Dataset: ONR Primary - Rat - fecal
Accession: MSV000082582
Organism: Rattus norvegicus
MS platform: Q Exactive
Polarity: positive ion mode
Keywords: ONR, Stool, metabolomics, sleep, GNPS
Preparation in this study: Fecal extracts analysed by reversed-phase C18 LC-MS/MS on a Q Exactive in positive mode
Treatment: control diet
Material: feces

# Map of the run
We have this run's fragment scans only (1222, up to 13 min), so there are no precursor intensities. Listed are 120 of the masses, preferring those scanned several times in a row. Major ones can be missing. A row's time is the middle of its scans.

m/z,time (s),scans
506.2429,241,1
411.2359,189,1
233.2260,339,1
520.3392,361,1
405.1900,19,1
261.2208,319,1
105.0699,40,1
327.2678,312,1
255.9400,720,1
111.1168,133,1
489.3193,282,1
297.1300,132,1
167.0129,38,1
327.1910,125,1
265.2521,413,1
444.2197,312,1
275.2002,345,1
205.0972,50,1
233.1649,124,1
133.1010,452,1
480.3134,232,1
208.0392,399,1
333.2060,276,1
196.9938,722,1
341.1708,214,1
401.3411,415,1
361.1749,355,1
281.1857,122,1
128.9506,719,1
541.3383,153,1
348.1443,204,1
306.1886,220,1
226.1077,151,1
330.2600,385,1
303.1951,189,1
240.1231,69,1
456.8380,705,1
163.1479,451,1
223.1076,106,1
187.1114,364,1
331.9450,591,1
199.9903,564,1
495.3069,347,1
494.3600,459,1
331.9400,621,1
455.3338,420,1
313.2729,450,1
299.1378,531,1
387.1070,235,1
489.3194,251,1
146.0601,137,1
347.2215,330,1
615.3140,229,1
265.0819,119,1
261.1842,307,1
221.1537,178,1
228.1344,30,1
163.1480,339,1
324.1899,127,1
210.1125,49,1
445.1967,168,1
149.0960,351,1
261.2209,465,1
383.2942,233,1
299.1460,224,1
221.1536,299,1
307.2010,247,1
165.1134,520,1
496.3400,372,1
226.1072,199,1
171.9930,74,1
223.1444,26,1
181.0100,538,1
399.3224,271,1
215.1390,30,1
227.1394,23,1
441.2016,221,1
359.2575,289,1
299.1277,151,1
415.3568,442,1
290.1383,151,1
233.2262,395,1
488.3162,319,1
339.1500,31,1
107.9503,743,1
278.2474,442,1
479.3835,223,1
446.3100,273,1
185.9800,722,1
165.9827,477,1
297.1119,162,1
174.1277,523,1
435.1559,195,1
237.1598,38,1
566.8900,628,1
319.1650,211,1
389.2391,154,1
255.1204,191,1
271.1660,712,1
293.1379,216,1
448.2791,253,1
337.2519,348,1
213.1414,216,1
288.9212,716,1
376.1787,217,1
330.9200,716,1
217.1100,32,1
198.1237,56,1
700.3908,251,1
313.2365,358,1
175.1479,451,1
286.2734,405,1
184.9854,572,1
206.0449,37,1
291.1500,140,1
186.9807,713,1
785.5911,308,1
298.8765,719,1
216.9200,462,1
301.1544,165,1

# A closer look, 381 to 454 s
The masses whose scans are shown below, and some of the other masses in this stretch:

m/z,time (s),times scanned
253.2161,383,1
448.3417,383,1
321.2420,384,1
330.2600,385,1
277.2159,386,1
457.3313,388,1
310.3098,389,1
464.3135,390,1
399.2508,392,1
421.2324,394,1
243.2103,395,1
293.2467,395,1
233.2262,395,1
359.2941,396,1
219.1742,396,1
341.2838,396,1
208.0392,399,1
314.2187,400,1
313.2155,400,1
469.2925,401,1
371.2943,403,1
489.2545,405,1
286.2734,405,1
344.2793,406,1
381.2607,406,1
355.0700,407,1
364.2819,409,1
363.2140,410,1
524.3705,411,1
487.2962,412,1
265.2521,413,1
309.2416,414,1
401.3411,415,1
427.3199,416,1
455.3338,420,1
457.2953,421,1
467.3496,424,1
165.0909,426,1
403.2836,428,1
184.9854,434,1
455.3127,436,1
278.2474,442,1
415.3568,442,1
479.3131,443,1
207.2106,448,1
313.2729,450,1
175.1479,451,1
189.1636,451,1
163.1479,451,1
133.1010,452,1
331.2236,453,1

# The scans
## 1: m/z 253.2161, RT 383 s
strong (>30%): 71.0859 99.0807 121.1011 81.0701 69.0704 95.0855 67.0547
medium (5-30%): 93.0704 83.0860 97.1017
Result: Composition C16H29O2+; not identified further. Likely class: Fatty Acyls.
Annotated peaks:
- 121.1011 C9H13+
- 99.0807 C6H11O+
- 97.1017 C7H13+
- 95.0855 C7H11+
- 93.0704 C7H9+
- 83.0860 C6H11+
- 81.0701 C6H9+
- 71.0859 C5H11+
- 69.0704 C5H9+
- 67.0547 C5H7+
Candidates for C16H30O3 [M+H-H2O]+, with the chance of each:
- 11-Oxohexadecanoic acid, CCCCCC(=O)CCCCCCCCCC(=O)O 0.39
- none of these 0.61

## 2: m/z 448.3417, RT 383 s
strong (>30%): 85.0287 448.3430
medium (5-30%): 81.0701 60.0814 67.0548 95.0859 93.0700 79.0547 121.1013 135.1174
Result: [M+H]+ of CAR 20:4, C27H45NO4; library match, given at the level the spectrum supports. Compound class: acylcarnitine.
Annotated peaks:
- 448.3430 C27H46NO4+ precursor
- 135.1174 C10H15+
- 95.0859 C7H11+
- 93.0700 C7H9+
- 85.0287 C4H5O2+
- 81.0701 C6H9+
- 79.0547 C6H7+
- 67.0548 C5H7+
- 60.0814 C3H10N+

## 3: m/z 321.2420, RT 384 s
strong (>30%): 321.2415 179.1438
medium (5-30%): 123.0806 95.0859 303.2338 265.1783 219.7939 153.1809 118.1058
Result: Composition C20H33O3+; not identified further.
Annotated peaks:
- 321.2415 C20H33O3+ precursor
- 303.2338 C20H31O2+ (H2O lost)
- 179.1438 C12H19O+
- 123.0806 C8H11O+
- 95.0859 C7H11+

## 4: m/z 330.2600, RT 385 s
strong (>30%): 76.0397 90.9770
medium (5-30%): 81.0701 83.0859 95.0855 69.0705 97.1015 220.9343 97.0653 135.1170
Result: Small ions: 97.1015 C7H13+, 97.0653 C6H9O+, 95.0855 C7H11+, 83.0859 C6H11+, 81.0701 C6H9+, 76.0397 C2H6NO2+, 69.0705 C5H9+.

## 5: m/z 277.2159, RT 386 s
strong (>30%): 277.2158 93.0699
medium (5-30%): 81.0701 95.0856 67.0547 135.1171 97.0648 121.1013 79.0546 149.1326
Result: Composition C18H29O2+; not identified further.
Annotated peaks:
- 277.2158 C18H29O2+ precursor
- 149.1326 C11H17+
- 135.1171 C10H15+
- 121.1013 C9H13+
- 97.0648 C6H9O+
- 95.0856 C7H11+
- 93.0699 C7H9+
- 81.0701 C6H9+
- 79.0546 C6H7+
- 67.0547 C5H7+

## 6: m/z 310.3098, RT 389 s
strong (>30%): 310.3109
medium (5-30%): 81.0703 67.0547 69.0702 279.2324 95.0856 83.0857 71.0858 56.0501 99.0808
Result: Composition C20H40NO+; not identified further.
Annotated peaks:
- 310.3109 C20H40NO+ precursor
- 99.0808 C6H11O+
- 95.0856 C7H11+
- 83.0857 C6H11+
- 81.0703 C6H9+
- 71.0858 C5H11+
- 69.0702 C5H9+
- 67.0547 C5H7+
- 56.0501 C3H6N+

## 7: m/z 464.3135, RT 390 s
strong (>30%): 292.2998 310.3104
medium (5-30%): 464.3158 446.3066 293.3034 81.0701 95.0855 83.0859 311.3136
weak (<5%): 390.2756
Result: Likely formula C23H46NO6P ([M+H]+, ion C23H47NO6P+). Likely class: Glycerophospholipids.
Annotated peaks:
- 464.3158 C23H47NO6P+ precursor
- 390.2756 C20H41NO4P+ (C3H6O2 lost)
- 310.3104 C20H40NO+
- 292.2998 C20H38N+
- 95.0855 C7H11+
- 83.0859 C6H11+
- 81.0701 C6H9+
Candidates for C23H46NO6P [M+H]+, with the chance of each:
- CCCCCC=CCC=CCCCCCCCCNCCOP(=O)(O)OCC(O)CO (in silico) 0.13
- none of these 0.87

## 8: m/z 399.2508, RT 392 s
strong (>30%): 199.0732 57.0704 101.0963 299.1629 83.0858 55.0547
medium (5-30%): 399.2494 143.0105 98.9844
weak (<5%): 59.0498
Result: Tri(butoxyethyl)phosphate, CCCCOCCOP(=O)(OCCOCCCC)OCCOCCCC; C18H39O7P, [M+H]+. No standard was run. Likely class: Organic phosphoric acids and derivatives.
Annotated peaks:
- 399.2494 C18H40O7P+ precursor
- 299.1629 C12H28O6P+
- 199.0732 C6H16O5P+
- 143.0105 C2H8O5P+
- 101.0963 C6H13O+
- 98.9844 H4O4P+
- 83.0858 C6H11+
- 59.0498 C3H7O+
- 57.0704 C4H9+
- 55.0547 C4H7+
Candidates for C18H39O7P [M+H]+, with the chance of each:
- Tri(butoxyethyl)phosphate, CCCCOCCOP(=O)(OCCOCCCC)OCCOCCCC 0.97
- none of these 0.03

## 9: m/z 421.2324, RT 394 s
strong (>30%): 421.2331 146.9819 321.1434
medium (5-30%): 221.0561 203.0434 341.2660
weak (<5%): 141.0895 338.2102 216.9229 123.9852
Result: Elutes with scan 8, and the two masses fit one molecule, C18H39O7P, as [M+H]+ there and [M+Na]+ here. So this ion is probably C18H39NaO7P+.
Annotated peaks:
- 421.2331 C18H39NaO7P+ precursor
- 341.2660 C18H38NaO4+ (HPO3 lost)
- 321.1434 C12H27NaO6P+
- 221.0561 C6H15NaO5P+
- 146.9819 C2H5NaO4P+
- 141.0895 C6H14NaO2+
Candidates for C18H39O7P [M+Na]+, with the chance of each:
- Tri(butoxyethyl)phosphate, CCCCOCCOP(=O)(OCCOCCCC)OCCOCCCC 0.17
- none of these 0.83

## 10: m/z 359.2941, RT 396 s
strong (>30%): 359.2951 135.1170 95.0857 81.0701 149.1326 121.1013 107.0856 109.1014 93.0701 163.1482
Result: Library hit: Lithocholic acid; C24H40O3; [M+H-H2O]+; CC(CCC(=O)O)C1CCC2C3CCC4CC(O)CCC4(C)C3CCC12C. Belongs to Lipids and lipid-like molecules > Steroids and steroid derivatives.
Annotated peaks:
- 359.2951 C24H39O2+ precursor
- 163.1482 C12H19+
- 149.1326 C11H17+
- 135.1170 C10H15+
- 121.1013 C9H13+
- 109.1014 C8H13+
- 107.0856 C8H11+
- 95.0857 C7H11+
- 93.0701 C7H9+
- 81.0701 C6H9+

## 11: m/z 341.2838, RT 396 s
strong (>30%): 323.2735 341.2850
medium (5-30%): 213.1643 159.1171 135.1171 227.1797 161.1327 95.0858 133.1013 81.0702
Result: Elutes with scan 10, and together they fit one molecule, C24H40O3, as [M+H-H2O]+ there and [M+H-2H2O]+ here. So this ion is probably C24H37O+.
Annotated peaks:
- 341.2850 C24H37O+ precursor
- 323.2735 C24H35+ (H2O lost)
- 227.1797 C17H23+
- 213.1643 C16H21+
- 161.1327 C12H17+
- 159.1171 C12H15+
- 135.1171 C10H15+
- 133.1013 C10H13+
- 95.0858 C7H11+
- 81.0702 C6H9+
Candidates, with the chance of each:
- CC(CCC=O)C1CCC2C3CCC4CC(O)CCC4(C)C3=CCC12C as [M+H-H2O]+ 0.04
- CC(=O)CCCC1CCC2C3CC=C4CC(O)CCC4(C)C3CCC12C as [M+H-H2O]+ 0.03
- Lithocholic acid, CC(CCC(=O)O)C1CCC2C3CCC4CC(O)CCC4(C)C3CCC12C as [M+H-2H2O]+ 0.03
- none of these 0.90

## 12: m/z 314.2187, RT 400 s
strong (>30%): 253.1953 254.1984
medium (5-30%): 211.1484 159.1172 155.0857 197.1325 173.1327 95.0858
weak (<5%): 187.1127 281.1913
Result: Small ions: 173.1327 C13H17+, 159.1172 C12H15+, 95.0858 C7H11+.

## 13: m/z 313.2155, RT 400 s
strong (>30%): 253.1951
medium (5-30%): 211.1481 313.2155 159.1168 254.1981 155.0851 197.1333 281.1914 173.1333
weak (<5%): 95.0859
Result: Composition C21H29O2+; not identified further. Likely class: Prenol lipids.
Annotated peaks:
- 313.2155 C21H29O2+ precursor
- 281.1914 C20H25O+ (CH4O lost)
- 253.1951 C19H25+ (C2H4O2 lost)
- 211.1481 C16H19+
- 197.1333 C15H17+
- 173.1333 C13H17+
- 159.1168 C12H15+
- 155.0851 C12H11+
- 95.0859 C7H11+

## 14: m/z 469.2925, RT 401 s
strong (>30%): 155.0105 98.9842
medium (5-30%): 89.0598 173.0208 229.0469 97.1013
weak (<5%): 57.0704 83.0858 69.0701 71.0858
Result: Lipid LPG O-16:1 (C22H45O8P, [M+H]+); chains and positions are not fixed.
Annotated peaks:
- 229.0469 C6H14O7P+
- 173.0208 C3H10O6P+
- 155.0105 C3H8O5P+
- 98.9842 H4O4P+
- 97.1013 C7H13+
- 89.0598 C4H9O2+

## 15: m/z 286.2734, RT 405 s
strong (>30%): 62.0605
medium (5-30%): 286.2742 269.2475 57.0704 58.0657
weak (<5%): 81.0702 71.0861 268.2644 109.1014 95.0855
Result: Neutral formula C17H35NO2 ([M+H]+); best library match Pentadecanoyl Ethanolamide, SMILES CCCCCCCCCCCCCCC(=O)NCCO. Chain isomers are possible. Belongs to Organonitrogen compounds.
Annotated peaks:
- 286.2742 C17H36NO2+ precursor
- 269.2475 C17H33O2+ (NH3 lost)
- 268.2644 C17H34NO+ (H2O lost)
- 109.1014 C8H13+
- 95.0855 C7H11+
- 81.0702 C6H9+
- 71.0861 C5H11+
- 62.0605 C2H8NO+
- 57.0704 C4H9+

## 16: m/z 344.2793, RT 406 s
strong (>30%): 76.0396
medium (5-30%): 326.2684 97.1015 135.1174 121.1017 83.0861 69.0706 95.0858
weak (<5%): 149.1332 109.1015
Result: Composition C19H38NO4+; not identified further. Likely class: Carboxylic acids and derivatives.
Annotated peaks:
- 326.2684 C19H36NO3+ (H2O lost)
- 149.1332 C11H17+
- 135.1174 C10H15+
- 121.1017 C9H13+
- 109.1015 C8H13+
- 97.1015 C7H13+
- 95.0858 C7H11+
- 83.0861 C6H11+
- 76.0396 C2H6NO2+
- 69.0706 C5H9+

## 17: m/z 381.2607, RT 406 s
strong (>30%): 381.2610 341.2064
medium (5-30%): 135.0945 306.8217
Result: Ion formula probably C20H38NaO5+. Another ion of the same compound would help confirm this.

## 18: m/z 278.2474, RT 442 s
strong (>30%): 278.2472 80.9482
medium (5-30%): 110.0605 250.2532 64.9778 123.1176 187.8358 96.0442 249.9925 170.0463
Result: Likely formula C18H31NO ([M+H]+, ion C18H32NO+).
Annotated peaks:
- 278.2472 C18H32NO+ precursor
- 250.2532 C17H32N+ (CO lost)
- 123.1176 C9H15+
- 110.0605 C6H8NO+
- 96.0442 C5H6NO+

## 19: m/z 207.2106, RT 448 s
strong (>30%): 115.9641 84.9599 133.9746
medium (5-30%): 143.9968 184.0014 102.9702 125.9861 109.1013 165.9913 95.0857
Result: Ion formula probably C15H27+. The call may need more than this one scan. Some main peaks are unassigned, so the spectrum may be mixed.

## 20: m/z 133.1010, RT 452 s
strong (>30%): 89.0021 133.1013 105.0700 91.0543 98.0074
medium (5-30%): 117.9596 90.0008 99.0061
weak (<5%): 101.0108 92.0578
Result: Composition C10H13+; not identified further.

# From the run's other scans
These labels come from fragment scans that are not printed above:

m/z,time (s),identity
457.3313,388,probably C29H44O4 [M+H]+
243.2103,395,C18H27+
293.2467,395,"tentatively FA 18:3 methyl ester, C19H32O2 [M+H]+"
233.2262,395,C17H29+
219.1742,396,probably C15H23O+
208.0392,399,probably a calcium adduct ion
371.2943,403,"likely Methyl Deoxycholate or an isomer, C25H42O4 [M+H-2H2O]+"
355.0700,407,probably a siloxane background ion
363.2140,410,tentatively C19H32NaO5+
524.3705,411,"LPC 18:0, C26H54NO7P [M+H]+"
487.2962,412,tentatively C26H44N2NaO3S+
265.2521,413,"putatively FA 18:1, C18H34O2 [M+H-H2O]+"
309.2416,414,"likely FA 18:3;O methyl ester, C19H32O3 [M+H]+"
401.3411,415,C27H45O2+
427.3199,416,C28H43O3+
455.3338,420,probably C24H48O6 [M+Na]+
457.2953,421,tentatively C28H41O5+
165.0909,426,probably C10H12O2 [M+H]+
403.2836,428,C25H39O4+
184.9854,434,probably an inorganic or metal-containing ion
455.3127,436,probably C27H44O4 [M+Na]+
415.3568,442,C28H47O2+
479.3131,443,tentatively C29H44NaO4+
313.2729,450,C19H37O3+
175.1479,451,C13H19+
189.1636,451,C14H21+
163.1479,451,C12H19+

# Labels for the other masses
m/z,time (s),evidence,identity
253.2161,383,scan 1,C16H29O2+
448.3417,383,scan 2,"putatively CAR 20:4, C27H45NO4 [M+H]+"
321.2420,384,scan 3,C20H33O3+
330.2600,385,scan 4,not assigned
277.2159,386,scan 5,C18H29O2+
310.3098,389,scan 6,C20H40NO+
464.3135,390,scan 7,probably C23H46NO6P [M+H]+
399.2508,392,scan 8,"Tri(butoxyethyl)phosphate, C18H39O7P [M+H]+, usually a lab contaminant"
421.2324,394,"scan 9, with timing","probably [M+Na]+ of the molecule that gives 399.2508 (Tri(butoxyethyl)phosphate), usually a lab contaminant"
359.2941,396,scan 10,"putatively Lithocholic acid, C24H40O3 [M+H-H2O]+"
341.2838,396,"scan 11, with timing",probably [M+H-2H2O]+ of the molecule that gives 359.2941 (putatively Lithocholic acid)
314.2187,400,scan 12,not assigned
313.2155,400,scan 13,C21H29O2+
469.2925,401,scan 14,"LPG O-16:1, C22H45O8P [M+H]+"
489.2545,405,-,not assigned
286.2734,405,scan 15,"putatively Pentadecanoyl Ethanolamide or an isomer, C17H35NO2 [M+H]+"
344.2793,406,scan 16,C19H38NO4+
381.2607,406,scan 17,tentatively C20H38NaO5+
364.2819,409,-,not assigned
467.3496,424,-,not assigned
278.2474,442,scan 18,probably C18H31NO [M+H]+
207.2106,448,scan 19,tentatively C15H27+ (the spectrum may be mixed)
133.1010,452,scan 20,probably C10H13+
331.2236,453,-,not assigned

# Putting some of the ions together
- At 392 s, 2 masses probably come from one molecule, Tri(butoxyethyl)phosphate (C18H39O7P), usually a lab contaminant: 399.2508 [M+H]+ and 421.2324 [M+Na]+.
- At 396 s, 2 masses probably come from one molecule, putatively Lithocholic acid (C24H40O3): 359.2941 [M+H-H2O]+ and 341.2838 [M+H-2H2O]+.